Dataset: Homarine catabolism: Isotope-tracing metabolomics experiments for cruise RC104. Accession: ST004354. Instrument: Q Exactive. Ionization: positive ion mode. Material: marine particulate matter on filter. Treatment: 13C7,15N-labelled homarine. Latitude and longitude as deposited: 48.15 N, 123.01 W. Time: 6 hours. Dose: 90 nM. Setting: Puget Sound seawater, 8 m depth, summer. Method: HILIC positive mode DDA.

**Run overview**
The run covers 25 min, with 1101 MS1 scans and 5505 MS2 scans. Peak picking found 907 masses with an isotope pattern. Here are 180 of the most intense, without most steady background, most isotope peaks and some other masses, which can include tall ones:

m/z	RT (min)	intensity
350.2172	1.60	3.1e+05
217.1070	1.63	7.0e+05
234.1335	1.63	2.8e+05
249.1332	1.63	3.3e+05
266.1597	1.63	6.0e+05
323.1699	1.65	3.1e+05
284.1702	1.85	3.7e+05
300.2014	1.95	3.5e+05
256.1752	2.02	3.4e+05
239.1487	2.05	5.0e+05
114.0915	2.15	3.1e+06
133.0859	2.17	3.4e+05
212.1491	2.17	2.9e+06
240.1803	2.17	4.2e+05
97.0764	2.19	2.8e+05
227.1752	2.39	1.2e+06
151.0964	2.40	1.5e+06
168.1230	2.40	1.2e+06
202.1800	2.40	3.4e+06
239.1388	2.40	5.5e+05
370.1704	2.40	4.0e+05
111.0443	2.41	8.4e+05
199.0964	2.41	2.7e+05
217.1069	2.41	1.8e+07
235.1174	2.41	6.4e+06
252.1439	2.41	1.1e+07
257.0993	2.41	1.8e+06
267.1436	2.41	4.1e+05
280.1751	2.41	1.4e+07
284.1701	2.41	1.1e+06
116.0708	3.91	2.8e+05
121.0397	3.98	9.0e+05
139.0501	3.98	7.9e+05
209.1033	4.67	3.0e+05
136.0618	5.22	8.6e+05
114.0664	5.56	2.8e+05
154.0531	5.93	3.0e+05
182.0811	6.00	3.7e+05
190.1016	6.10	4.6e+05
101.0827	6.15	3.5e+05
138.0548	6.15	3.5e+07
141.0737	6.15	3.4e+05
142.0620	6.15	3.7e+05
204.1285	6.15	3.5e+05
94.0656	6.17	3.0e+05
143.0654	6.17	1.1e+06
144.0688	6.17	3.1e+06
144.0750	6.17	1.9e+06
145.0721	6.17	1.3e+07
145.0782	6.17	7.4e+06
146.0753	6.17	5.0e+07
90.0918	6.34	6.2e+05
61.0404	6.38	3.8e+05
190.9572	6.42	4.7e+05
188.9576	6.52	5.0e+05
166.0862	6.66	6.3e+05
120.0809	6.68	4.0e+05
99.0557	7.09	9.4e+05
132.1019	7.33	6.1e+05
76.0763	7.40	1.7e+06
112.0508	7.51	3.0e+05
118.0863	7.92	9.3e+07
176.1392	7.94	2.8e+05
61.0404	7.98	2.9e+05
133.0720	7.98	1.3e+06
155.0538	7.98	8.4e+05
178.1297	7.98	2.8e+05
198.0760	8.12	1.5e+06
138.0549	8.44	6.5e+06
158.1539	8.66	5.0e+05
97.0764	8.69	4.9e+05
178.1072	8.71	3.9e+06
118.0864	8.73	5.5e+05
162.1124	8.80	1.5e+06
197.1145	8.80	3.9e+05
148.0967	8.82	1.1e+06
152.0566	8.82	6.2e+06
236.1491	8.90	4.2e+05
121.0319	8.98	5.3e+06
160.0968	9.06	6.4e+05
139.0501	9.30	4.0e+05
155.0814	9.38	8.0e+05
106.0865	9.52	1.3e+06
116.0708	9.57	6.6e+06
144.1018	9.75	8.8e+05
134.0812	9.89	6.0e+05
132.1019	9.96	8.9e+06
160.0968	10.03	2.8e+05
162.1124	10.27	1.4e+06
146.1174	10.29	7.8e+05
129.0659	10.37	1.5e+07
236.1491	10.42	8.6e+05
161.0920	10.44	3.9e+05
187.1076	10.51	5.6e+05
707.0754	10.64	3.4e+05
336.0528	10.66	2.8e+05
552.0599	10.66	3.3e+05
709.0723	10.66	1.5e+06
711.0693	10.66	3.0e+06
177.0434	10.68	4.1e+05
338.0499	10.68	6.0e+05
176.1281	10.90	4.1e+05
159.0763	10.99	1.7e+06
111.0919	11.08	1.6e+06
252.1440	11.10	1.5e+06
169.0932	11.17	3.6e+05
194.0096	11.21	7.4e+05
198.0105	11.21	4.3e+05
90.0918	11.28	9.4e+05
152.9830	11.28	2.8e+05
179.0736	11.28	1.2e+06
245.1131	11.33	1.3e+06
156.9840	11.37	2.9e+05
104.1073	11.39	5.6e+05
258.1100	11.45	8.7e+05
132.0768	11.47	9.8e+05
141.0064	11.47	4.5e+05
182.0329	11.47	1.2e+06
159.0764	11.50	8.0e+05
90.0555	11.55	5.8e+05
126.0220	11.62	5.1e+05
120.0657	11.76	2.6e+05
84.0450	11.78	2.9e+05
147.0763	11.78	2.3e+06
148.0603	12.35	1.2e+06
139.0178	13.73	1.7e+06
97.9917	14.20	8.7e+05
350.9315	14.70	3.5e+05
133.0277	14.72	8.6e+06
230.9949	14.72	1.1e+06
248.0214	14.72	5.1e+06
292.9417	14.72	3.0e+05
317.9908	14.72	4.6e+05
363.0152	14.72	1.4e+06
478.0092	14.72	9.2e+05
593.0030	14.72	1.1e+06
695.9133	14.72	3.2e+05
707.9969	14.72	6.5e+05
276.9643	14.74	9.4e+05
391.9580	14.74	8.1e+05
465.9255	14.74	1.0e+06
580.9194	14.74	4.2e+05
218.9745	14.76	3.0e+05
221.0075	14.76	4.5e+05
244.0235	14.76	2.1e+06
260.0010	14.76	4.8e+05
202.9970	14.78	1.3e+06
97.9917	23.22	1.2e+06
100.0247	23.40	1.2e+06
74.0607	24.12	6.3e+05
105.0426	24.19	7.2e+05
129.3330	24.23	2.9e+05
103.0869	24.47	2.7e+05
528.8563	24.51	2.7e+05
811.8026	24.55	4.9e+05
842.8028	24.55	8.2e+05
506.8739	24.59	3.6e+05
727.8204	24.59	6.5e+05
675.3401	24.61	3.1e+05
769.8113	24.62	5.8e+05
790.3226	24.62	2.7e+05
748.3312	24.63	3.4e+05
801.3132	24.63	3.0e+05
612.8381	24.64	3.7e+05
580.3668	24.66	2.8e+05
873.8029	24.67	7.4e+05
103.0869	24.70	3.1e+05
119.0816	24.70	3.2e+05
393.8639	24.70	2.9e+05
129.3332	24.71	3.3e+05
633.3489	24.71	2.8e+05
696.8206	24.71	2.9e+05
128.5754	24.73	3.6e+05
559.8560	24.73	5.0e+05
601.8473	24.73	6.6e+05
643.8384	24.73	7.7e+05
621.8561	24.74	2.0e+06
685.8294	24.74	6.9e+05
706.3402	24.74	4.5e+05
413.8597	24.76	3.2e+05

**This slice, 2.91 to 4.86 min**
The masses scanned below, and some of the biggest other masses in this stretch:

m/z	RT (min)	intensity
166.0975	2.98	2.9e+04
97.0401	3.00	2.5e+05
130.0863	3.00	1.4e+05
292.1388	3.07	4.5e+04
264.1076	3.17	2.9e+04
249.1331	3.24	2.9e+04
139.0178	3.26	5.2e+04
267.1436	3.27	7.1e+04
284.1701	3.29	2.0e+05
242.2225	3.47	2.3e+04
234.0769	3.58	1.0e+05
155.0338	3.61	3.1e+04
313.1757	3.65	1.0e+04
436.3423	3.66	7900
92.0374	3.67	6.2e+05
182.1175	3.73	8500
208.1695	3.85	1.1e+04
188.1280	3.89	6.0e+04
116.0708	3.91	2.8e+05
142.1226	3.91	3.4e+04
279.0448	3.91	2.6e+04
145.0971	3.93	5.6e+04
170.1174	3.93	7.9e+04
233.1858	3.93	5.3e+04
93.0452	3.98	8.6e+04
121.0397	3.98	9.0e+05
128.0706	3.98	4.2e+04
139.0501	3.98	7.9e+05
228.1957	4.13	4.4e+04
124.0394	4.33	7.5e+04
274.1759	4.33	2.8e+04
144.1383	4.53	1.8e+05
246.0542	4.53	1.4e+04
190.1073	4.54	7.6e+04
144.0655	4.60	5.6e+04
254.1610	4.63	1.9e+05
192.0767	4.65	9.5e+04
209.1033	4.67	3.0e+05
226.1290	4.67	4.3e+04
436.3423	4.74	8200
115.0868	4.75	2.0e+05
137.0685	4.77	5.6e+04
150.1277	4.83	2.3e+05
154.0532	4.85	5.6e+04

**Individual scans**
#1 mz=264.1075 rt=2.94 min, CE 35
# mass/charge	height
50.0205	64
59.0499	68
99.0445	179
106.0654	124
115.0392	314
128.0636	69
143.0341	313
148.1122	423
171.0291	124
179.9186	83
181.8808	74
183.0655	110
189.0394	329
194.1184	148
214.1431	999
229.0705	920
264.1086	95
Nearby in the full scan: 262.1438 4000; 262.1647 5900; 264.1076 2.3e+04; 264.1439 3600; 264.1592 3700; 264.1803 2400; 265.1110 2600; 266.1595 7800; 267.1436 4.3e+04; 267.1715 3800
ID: Likely formula C10H14O7 ([M+NH4]+, ion C10H18NO7+). (p = 0.88).
Fragment ions: 59.0499 C3H7O+ | 99.0445 C5H7O2+ | 115.0392 C5H7O3+ | 143.0341 C6H7O4+ | 171.0291 C7H7O5+ | 183.0655 C9H11O4+ | 189.0394 C7H9O6+ (loss of C3H9NO) | 229.0705 C10H13O6+ (loss of H2O + NH3) | 264.1086 C10H18NO7+ precursor

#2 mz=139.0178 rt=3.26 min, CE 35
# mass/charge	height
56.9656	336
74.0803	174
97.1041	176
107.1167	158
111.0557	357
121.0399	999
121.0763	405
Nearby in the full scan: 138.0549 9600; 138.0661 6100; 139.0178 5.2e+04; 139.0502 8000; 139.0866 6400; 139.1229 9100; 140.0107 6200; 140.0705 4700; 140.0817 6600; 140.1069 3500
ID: No annotation.

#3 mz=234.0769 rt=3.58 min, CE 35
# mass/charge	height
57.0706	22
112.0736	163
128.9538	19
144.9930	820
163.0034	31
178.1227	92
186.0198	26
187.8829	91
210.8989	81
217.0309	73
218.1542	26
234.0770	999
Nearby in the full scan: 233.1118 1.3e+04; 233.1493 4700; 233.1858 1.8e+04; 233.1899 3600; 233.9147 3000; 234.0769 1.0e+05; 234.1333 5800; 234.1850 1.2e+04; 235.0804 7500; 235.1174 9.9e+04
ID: [M+Na]+ of C7H17NO4S; best candidate, uncertain: C[N+](C)(CCO)CCCS(=O)(=O)[O-]. (p = 0.54). Class: Organic sulfonic acids and derivatives.
Structure candidates for C7H17NO4S [M+Na]+, most likely first: 54% C[N+](C)(CCO)CCCS(=O)(=O)[O-] | 46% something else
Fragment ions: 112.0736 C4H11NNaO+ | 144.9930 C3H6NaO3S+ (loss of C4H11NO) | 234.0770 C7H17NNaO4S+ precursor

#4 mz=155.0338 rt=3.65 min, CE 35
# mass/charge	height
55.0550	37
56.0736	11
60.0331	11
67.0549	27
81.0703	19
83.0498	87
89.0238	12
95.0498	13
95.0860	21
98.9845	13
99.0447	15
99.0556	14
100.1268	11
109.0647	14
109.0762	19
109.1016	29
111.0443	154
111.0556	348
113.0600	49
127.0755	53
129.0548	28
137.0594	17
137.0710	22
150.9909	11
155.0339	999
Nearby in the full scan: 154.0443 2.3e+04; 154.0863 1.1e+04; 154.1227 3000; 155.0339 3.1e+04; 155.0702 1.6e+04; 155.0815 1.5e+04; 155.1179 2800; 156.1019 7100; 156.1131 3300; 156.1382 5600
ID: Composition C7H7O4+; not identified further. The spectrum may be mixed.

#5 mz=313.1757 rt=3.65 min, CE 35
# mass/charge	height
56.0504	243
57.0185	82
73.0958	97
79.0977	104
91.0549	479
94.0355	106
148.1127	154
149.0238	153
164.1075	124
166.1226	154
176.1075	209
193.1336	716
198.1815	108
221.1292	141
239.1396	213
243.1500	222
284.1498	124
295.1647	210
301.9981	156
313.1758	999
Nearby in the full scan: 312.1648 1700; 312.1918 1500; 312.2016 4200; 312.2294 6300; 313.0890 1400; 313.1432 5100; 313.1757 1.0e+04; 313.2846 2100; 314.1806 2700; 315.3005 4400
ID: Ion formula probably C15H25N2O5+. (p = 0.51).
Fragment ions: 56.0504 C3H6N+ | 91.0549 C7H7+ | 148.1127 C10H14N+ | 149.0238 C8H5O3+ | 164.1075 C10H14NO+ | 166.1226 C10H16NO+ | 176.1075 C11H14NO+ | 193.1336 C11H17N2O+ | 221.1292 C12H17N2O2+ (loss of C3H8O3) | 239.1396 C12H19N2O3+ (loss of C3H6O2) | 284.1498 C14H22NO5+ (loss of CH3N) | 313.1758 C15H25N2O5+ precursor

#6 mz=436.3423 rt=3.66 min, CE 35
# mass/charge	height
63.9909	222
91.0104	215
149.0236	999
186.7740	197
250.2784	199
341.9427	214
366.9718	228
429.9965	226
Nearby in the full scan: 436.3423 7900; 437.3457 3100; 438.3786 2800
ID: Ion formula probably C26H46NO4+. Much of the strong signal is not assigned to this ion.

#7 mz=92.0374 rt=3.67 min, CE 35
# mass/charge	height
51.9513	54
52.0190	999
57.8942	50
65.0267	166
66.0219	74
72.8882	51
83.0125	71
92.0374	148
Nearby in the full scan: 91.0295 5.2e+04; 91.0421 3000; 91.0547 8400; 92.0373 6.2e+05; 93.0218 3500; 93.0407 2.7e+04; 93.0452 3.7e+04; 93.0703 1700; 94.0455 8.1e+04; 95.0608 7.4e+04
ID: Precursor loses HCN to 65.0267.

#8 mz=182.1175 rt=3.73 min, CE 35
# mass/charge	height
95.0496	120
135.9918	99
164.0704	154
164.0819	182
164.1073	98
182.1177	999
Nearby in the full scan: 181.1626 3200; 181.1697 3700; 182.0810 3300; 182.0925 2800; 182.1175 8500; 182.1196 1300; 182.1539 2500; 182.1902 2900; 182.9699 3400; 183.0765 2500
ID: Likely formula C10H15NO2 ([M+H]+, ion C10H16NO2+). The spectrum may be mixed.

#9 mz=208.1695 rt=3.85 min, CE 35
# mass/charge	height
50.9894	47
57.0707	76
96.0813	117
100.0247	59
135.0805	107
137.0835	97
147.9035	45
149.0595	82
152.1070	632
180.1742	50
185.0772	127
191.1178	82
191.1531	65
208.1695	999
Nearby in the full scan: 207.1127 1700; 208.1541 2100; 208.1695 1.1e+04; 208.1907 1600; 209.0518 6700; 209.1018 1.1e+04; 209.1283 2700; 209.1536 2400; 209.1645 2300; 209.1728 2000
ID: Composition C13H22NO+; not identified further. A better scan would help confirm this. (p = 0.96).
Fragment ions: 57.0707 C4H9+ | 96.0813 C6H10N+ | 135.0805 C9H11O+ (loss of C4H11N) | 137.0835 C8H11NO+• | 152.1070 C9H14NO+ (loss of C4H8) | 208.1695 C13H22NO+ precursor

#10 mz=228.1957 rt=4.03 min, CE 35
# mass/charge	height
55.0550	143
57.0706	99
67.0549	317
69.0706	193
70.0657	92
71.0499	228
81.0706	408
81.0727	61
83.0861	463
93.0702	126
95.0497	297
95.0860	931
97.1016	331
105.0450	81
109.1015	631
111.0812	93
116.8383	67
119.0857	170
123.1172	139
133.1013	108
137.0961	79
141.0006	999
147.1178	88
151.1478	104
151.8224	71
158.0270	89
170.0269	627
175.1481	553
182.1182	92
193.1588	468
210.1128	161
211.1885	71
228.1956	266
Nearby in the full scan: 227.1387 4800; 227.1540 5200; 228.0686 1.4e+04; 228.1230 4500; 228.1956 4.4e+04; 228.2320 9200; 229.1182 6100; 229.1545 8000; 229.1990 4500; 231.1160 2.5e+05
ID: Composition C13H26NO2+; not identified further. (p = 1.00).
Fragment ions: 55.0550 C4H7+ | 57.0706 C4H9+ | 67.0549 C5H7+ | 69.0706 C5H9+ | 70.0657 C4H8N+ | 71.0499 C4H7O+ | 81.0706 C6H9+ | 83.0861 C6H11+ | 93.0702 C7H9+ | 95.0497 C6H7O+ | 95.0860 C7H11+ | 97.1016 C7H13+ | 109.1015 C8H13+ | 111.0812 C7H11O+ | 119.0857 C9H11+ | 123.1172 C9H15+ | 133.1013 C10H13+ | 147.1178 C11H15+ | 151.1478 C11H19+ (loss of C2H7NO2) | 175.1481 C13H19+ (loss of 2 H2O + NH3) | 193.1588 C13H21O+ (loss of H2O + NH3) | 228.1956 C13H26NO2+ precursor

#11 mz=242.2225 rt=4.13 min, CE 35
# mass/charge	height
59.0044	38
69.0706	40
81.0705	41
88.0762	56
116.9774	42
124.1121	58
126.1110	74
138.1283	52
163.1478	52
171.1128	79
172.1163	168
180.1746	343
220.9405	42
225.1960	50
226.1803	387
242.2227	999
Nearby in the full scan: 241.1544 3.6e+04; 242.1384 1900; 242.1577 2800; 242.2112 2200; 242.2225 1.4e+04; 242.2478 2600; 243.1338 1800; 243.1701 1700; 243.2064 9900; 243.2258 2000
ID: Precursor loses NH3 to 225.1960. Fragments with one fitting formula: 138.1283 C9H16N+, 124.1121 C8H14N+, 88.0762 C4H10NO+, 81.0705 C6H9+.

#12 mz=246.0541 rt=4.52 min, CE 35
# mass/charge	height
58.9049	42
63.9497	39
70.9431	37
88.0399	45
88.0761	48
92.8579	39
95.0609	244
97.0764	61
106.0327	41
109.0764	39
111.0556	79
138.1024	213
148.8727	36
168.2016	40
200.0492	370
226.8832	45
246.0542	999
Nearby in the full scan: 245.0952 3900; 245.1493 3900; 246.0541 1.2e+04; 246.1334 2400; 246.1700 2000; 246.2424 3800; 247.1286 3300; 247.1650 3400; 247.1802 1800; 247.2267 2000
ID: Precursor loses CH2O2 to 200.0492. Fragments with one fitting formula: 111.0556 C5H7N2O+, 109.0764 C6H9N2+, 97.0764 C5H9N2+, 95.0609 C5H7N2+, 88.0761 C4H10NO+, 88.0399 C3H6NO2+.

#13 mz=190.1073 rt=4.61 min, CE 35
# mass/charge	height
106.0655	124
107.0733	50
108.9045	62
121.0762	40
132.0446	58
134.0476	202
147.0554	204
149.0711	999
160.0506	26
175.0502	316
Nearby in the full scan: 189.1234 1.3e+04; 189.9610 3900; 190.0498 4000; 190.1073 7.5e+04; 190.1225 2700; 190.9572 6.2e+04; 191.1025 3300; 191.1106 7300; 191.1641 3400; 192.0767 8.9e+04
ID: Composition C8H16NO4+; not identified further. A better scan would help confirm this. Much of the strong signal is not assigned to this ion.

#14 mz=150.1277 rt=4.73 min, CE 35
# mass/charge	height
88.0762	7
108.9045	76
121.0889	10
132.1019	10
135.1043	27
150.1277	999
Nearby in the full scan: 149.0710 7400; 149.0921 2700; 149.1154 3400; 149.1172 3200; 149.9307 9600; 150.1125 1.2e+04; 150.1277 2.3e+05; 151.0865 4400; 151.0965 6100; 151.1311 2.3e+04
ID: Composition C10H16N+; not identified further.

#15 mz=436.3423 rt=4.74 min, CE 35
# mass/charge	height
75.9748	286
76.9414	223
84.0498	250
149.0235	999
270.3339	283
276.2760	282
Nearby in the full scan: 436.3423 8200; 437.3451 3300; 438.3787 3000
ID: Ion formula probably C26H46NO4+. Much of the strong signal is not assigned to this ion.

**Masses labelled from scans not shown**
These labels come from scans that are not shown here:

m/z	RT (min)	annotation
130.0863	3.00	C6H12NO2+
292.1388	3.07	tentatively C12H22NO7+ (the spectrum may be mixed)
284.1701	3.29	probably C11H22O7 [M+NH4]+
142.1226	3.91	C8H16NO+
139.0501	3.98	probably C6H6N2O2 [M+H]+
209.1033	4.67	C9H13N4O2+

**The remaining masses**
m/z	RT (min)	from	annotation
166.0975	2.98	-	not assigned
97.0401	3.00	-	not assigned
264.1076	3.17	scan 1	probably C10H14O7 [M+NH4]+
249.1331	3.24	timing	probably [M+H-H2O]+ of the molecule that gives 284.1701 (C11H22O7)
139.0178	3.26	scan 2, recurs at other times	not assigned (perhaps background, or a peak's tail)
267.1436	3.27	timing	probably [M+H]+ of the molecule that gives 284.1701 (C11H22O7)
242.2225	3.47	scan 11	not assigned
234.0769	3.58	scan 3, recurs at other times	tentatively C[N+](C)(CCO)CCCS(=O)(=O)[O-], C7H17NO4S [M+Na]+, usually a lab contaminant (perhaps background, or a peak's tail)
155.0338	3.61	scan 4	probably C7H7O4+ (the spectrum may be mixed)
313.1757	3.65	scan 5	tentatively C15H25N2O5+
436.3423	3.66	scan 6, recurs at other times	tentatively C26H46NO4+ (the spectrum may be mixed) (perhaps background, or a peak's tail)
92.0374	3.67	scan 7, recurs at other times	not assigned (perhaps background, or a peak's tail)
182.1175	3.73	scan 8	probably C10H15NO2 [M+H]+ (the spectrum may be mixed)
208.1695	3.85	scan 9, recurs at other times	probably C13H22NO+ (perhaps background, or a peak's tail)
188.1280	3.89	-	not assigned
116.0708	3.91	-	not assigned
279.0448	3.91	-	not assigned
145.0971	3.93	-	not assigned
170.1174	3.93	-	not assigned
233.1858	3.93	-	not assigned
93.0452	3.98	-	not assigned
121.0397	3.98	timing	probably [M+H-H2O]+ of the molecule that gives 139.0501 (C6H6N2O2)
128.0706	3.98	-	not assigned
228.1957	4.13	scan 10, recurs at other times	C13H26NO2+ (perhaps background, or a peak's tail)
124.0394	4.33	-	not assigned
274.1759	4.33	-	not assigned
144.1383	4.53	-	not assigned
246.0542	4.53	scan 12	not assigned
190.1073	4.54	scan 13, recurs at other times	probably C8H16NO4+ (the spectrum may be mixed) (perhaps background, or a peak's tail)
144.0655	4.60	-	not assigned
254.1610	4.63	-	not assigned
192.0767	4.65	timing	probably [M+H-NH3]+ of the molecule that gives 209.1033 (C9H12N4O2)
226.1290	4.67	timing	probably [M+NH4]+ of the molecule that gives 209.1033 (C9H12N4O2)
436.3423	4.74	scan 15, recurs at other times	tentatively C26H46NO4+ (the spectrum may be mixed) (perhaps background, or a peak's tail)
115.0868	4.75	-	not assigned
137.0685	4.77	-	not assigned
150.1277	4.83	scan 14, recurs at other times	probably C10H16N+ (perhaps background, or a peak's tail)
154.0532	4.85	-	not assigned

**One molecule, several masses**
- At 3.29 min, 3 masses probably come from one molecule, C11H22O7: 284.1701 [M+NH4]+, 267.1436 [M+H]+ and 249.1331 [M+H-H2O]+.
- At 3.98 min, 2 masses probably come from one molecule, C6H6N2O2: 139.0501 [M+H]+ and 121.0397 [M+H-H2O]+.
- At 4.67 min, 3 masses probably come from one molecule, C9H12N4O2: 209.1033 [M+H]+, 226.1290 [M+NH4]+ and 192.0767 [M+H-NH3]+.